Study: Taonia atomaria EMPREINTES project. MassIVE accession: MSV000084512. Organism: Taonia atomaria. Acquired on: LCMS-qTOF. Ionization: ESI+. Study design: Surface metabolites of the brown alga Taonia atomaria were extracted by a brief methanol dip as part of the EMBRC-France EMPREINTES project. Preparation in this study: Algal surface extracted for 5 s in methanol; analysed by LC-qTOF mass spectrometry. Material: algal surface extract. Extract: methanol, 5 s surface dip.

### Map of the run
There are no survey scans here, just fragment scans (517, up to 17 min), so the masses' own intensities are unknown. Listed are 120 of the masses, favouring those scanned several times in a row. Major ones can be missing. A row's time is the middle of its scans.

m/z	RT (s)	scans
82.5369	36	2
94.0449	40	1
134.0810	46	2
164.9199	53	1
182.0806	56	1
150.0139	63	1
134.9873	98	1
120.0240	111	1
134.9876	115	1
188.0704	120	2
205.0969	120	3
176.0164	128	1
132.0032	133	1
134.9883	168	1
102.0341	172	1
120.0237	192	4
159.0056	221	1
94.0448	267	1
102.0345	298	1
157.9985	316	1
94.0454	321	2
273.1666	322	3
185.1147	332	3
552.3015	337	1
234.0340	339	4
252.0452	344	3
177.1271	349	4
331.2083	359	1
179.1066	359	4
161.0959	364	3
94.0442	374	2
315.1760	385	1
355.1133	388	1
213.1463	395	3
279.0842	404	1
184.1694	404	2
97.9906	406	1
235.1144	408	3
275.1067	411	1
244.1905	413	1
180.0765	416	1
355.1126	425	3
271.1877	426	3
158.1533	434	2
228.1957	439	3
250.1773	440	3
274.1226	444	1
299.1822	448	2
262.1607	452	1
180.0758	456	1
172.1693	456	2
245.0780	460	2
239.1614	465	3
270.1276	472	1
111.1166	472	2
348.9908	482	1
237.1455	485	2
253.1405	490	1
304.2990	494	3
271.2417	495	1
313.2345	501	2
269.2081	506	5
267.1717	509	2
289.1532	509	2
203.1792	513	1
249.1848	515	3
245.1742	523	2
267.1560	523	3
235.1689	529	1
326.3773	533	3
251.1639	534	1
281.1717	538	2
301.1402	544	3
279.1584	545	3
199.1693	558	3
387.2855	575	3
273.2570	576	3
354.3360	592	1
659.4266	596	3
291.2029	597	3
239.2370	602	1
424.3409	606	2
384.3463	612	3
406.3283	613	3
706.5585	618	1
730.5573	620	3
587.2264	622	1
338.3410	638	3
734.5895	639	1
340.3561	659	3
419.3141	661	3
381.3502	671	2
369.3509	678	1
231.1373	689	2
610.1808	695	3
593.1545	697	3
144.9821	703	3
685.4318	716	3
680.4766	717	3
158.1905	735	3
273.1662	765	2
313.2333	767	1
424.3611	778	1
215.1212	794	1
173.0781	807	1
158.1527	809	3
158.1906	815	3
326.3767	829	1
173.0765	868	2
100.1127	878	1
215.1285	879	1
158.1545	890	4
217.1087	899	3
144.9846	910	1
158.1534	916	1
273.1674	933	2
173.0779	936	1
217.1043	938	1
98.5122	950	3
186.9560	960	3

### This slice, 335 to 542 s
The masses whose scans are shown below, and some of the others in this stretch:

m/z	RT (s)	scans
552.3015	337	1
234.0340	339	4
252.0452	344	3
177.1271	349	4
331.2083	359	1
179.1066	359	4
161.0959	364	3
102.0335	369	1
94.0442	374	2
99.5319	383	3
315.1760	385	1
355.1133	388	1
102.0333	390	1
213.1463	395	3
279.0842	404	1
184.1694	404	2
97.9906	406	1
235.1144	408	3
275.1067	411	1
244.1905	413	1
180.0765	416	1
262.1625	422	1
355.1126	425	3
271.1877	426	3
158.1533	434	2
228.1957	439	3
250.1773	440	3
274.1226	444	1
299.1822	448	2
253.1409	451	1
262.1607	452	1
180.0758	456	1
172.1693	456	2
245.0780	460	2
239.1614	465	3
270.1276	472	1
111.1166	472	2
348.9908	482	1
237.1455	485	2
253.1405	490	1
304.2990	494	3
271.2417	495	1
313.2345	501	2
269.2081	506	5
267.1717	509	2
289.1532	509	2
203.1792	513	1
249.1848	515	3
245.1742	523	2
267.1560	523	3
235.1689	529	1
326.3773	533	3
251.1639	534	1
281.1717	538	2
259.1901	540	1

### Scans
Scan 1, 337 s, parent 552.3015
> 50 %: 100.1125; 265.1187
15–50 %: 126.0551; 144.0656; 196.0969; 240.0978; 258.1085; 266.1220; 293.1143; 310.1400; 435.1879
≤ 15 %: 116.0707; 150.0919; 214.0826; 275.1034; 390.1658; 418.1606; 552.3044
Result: Fragments with one fitting formula: 144.0656 C6H10NO3+, 116.0707 C5H10NO2+, 100.1125 C6H14N+.

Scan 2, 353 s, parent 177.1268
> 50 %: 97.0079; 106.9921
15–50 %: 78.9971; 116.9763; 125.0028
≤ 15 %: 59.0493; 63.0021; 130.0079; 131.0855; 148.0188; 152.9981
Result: Ion formula probably C12H17O+. The call may need more than this one scan. Some main peaks are unassigned, so the spectrum may be mixed.

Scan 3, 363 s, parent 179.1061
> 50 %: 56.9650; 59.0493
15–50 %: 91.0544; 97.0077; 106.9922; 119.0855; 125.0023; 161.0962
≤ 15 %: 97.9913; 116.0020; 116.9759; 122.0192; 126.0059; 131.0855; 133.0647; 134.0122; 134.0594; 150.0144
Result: Likely formula C11H14O2 ([M+H]+, ion C11H15O2+). Some main peaks are unassigned, so the spectrum may be mixed.

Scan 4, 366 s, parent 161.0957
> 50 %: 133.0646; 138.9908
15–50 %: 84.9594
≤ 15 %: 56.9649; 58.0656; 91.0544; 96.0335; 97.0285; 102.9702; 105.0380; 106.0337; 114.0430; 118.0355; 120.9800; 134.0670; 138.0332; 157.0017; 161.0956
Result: Elutes with scan 3, and together they fit one molecule, C11H14O2, as [M+H]+ there and [M+H-H2O]+ here. That would make the ion C11H13O+.

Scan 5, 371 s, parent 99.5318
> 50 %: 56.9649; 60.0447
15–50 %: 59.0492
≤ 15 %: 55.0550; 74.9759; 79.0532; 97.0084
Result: Not annotated.

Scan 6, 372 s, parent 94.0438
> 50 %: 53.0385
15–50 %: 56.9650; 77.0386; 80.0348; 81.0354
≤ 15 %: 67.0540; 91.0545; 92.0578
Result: No annotation.

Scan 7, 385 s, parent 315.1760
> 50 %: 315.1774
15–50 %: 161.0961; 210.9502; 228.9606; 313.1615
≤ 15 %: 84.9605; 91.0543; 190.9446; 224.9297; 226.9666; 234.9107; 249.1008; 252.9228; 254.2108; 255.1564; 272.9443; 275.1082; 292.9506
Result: Likely formula C14H28O6 ([M+Na]+, ion C14H28NaO6+).

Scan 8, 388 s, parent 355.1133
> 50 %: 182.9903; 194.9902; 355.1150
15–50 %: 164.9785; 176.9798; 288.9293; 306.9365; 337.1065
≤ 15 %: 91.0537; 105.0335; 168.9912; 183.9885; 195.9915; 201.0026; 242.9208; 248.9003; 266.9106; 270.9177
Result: Ion formula probably C18H20NaO6+.
Peak assignments: 91.0537 C7H7+ | 105.0335 C7H5O+ | 182.9903 C5H4NaO6+ | 194.9902 C6H4NaO6+ | 337.1065 C18H18NaO5+ | 355.1150 C18H20NaO6+ precursor

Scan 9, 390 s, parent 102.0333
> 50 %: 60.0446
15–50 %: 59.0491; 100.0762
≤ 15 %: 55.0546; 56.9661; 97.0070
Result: Unknown.

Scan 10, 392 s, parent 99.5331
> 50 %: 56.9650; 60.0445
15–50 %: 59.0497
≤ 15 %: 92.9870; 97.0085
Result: No confident match or formula.

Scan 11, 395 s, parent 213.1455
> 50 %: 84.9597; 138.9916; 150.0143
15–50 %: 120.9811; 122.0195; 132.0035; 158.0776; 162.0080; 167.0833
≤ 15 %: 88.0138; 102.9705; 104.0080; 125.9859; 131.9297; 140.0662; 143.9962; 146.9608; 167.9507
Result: Ion formula probably C12H21O3+. The call may need more than this one scan. Some main peaks are unassigned, so the spectrum may be mixed.

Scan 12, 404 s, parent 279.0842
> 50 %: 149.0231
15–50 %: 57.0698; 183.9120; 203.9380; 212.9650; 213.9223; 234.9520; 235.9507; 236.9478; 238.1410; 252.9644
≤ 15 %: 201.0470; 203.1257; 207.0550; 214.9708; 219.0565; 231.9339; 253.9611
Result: Fragments with one fitting formula: 57.0698 C4H9+.

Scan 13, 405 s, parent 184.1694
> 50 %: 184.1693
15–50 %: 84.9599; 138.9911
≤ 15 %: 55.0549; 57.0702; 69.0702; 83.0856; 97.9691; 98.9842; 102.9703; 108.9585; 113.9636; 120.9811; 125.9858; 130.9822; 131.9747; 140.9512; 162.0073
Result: Ion formula probably C11H22NO+.

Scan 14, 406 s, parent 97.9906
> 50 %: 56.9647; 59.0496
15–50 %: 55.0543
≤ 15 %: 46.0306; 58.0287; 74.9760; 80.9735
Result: Not annotated.

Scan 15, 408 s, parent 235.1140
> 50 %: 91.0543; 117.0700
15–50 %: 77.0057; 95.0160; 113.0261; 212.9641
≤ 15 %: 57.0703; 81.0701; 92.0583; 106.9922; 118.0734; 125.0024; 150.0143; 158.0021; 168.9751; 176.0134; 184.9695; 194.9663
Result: Ion formula probably C14H19OS+.
Peak assignments: 57.0703 C4H9+ | 77.0057 C2H5OS+ | 81.0701 C6H9+ | 91.0543 C7H7+ | 117.0700 C9H9+

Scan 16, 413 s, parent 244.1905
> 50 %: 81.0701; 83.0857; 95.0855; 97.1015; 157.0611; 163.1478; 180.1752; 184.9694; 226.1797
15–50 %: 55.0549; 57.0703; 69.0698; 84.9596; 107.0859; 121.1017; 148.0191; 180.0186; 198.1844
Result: Ion formula C13H26NO3+; adduct and structure open. A better scan would help confirm this.
Peak assignments: 55.0549 C4H7+ | 57.0703 C4H9+ | 69.0698 C5H9+ | 81.0701 C6H9+ | 83.0857 C6H11+ | 95.0855 C7H11+ | 97.1015 C7H13+ | 107.0859 C8H11+ | 121.1017 C9H13+ | 163.1478 C12H19+ | 180.1752 C12H22N+ | 198.1844 C12H24NO+ | 226.1797 C13H24NO2+

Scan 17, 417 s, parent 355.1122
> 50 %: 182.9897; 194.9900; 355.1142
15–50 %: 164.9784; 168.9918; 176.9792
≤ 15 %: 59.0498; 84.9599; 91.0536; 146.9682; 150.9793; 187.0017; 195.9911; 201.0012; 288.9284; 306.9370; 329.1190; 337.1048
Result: Ion formula probably C18H20NaO6+.
Peak assignments: 59.0498 C3H7O+ | 91.0536 C7H7+ | 182.9897 C5H4NaO6+ | 194.9900 C6H4NaO6+ | 337.1048 C18H18NaO5+ | 355.1142 C18H20NaO6+ precursor

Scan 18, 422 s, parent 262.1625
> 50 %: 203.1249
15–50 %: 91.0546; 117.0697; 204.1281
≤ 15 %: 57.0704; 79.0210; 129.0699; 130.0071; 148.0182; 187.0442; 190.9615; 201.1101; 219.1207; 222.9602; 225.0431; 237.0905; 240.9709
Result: Fragments with one fitting formula: 117.0697 C9H9+, 91.0546 C7H7+. Often a marker: 91.0546 (benzyl or tropylium); isomers are possible.

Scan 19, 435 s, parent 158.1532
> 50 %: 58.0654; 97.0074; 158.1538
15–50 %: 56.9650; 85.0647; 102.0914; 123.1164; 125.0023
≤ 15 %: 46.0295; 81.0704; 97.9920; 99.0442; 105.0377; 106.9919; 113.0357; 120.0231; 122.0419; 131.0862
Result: Likely formula C9H19NO ([M+H]+, ion C9H20NO+). A better scan would help confirm this.
Peak assignments: 46.0295 CH4NO+ | 58.0654 C3H8N+ | 81.0704 C6H9+ | 85.0647 C5H9O+ | 102.0914 C5H12NO+ | 123.1164 C9H15+ | 158.1538 C9H20NO+ precursor
Chance of each structure for C9H19NO [M+H]+: 2,2,6,6-Tetramethyl-4-piperidinol, CC1(C)CC(O)CC(C)(C)N1 0.30 | other 0.70

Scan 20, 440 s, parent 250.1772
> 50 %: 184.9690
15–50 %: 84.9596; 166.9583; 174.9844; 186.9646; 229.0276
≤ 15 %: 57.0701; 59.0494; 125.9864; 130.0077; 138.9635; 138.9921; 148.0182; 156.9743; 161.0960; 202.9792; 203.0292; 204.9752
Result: Ion formula C13H25NNaO2+; adduct and structure open. Another ion of the same compound would help confirm this. Some main peaks are unassigned, so the spectrum may be mixed.

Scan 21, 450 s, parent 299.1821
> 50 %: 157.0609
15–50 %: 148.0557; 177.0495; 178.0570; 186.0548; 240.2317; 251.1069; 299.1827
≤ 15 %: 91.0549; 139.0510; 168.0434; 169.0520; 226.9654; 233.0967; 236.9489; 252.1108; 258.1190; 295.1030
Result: Fragments with one fitting formula: 91.0549 C7H7+.

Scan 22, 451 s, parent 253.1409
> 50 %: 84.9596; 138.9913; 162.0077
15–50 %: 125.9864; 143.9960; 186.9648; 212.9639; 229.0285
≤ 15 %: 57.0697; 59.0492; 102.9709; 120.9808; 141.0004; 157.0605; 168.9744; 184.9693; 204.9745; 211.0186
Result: Ion formula probably C12H22NaO4+. The call may need more than this one scan. Some main peaks are unassigned, so the spectrum may be mixed.

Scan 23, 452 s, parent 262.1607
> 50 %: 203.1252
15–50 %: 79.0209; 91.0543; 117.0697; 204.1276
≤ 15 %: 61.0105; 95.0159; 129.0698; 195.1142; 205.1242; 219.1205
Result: Fragments with one fitting formula: 129.0698 C10H9+, 117.0697 C9H9+, 91.0543 C7H7+. Often a marker: 91.0543 (benzyl or tropylium); isomers are possible.

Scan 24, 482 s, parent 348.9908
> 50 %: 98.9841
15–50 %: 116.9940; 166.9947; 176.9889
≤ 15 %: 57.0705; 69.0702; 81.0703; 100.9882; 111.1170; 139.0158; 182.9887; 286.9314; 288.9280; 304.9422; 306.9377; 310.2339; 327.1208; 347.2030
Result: Fragments with one fitting formula: 111.1170 C8H15+, 81.0703 C6H9+, 69.0702 C5H9+, 57.0705 C4H9+.

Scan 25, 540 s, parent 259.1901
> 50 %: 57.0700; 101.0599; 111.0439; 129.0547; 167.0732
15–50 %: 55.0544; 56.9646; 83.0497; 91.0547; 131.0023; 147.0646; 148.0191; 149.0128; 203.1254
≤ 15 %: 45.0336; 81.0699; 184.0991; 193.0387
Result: Ion formula probably C14H27O4+.
Peak assignments: 45.0336 C2H5O+ | 55.0544 C4H7+ | 57.0700 C4H9+ | 81.0699 C6H9+ | 83.0497 C5H7O+ | 91.0547 C7H7+ | 101.0599 C5H9O2+ | 111.0439 C6H7O2+ | 129.0547 C6H9O3+ | 147.0646 C6H11O4+

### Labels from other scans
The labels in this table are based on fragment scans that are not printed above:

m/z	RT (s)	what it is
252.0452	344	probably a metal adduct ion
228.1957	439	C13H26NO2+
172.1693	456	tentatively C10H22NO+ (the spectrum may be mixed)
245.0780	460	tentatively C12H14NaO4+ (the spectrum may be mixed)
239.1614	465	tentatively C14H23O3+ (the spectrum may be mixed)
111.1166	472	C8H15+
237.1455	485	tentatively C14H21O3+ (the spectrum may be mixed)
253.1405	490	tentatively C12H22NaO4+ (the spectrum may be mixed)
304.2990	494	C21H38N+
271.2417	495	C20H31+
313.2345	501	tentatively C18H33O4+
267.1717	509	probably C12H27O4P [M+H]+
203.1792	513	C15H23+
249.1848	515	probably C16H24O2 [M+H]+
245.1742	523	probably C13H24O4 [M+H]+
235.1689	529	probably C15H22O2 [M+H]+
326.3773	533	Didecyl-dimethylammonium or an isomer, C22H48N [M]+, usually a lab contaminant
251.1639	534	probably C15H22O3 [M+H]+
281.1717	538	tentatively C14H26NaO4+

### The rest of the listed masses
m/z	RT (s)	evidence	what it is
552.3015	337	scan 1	unassigned
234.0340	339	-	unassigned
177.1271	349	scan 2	tentatively C12H17O+ (the spectrum may be mixed)
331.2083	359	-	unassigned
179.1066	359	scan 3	probably C11H14O2 [M+H]+ (the spectrum may be mixed)
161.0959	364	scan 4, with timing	probably [M+H-H2O]+ of the molecule that gives 179.1066 (C11H14O2)
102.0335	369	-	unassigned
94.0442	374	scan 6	unassigned
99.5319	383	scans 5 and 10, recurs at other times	unassigned (perhaps background, or a peak's tail)
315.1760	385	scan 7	probably C14H28O6 [M+Na]+
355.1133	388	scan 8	tentatively C18H20NaO6+
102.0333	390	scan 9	unassigned
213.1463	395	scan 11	tentatively C12H21O3+ (the spectrum may be mixed)
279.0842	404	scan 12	unassigned
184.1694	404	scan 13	tentatively C11H22NO+
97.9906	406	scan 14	unassigned
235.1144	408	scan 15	tentatively C14H19OS+
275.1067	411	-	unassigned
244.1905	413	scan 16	probably C13H26NO3+
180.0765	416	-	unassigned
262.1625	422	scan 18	unassigned
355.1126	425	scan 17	tentatively C18H20NaO6+
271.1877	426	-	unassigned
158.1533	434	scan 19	probably C9H19NO [M+H]+
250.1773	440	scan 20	probably C13H25NNaO2+ (the spectrum may be mixed)
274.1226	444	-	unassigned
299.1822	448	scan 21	unassigned
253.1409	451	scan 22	tentatively C12H22NaO4+ (the spectrum may be mixed)
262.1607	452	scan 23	unassigned
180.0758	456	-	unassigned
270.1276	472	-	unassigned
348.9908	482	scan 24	unassigned
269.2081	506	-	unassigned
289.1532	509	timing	probably [M+Na]+ of the molecule that gives 267.1717 (C12H27O4P)
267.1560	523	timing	probably [M+Na]+ of the molecule that gives 245.1742 (C13H24O4)
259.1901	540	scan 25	tentatively C14H27O4+

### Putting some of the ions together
- At 359 s, 2 masses probably come from one molecule, C11H14O2: 179.1066 [M+H]+ and 161.0959 [M+H-H2O]+.
- At 509 s, 2 masses probably come from one molecule, C12H27O4P: 267.1717 [M+H]+ and 289.1532 [M+Na]+.
- At 523 s, 2 masses probably come from one molecule, C13H24O4: 245.1742 [M+H]+ and 267.1560 [M+Na]+.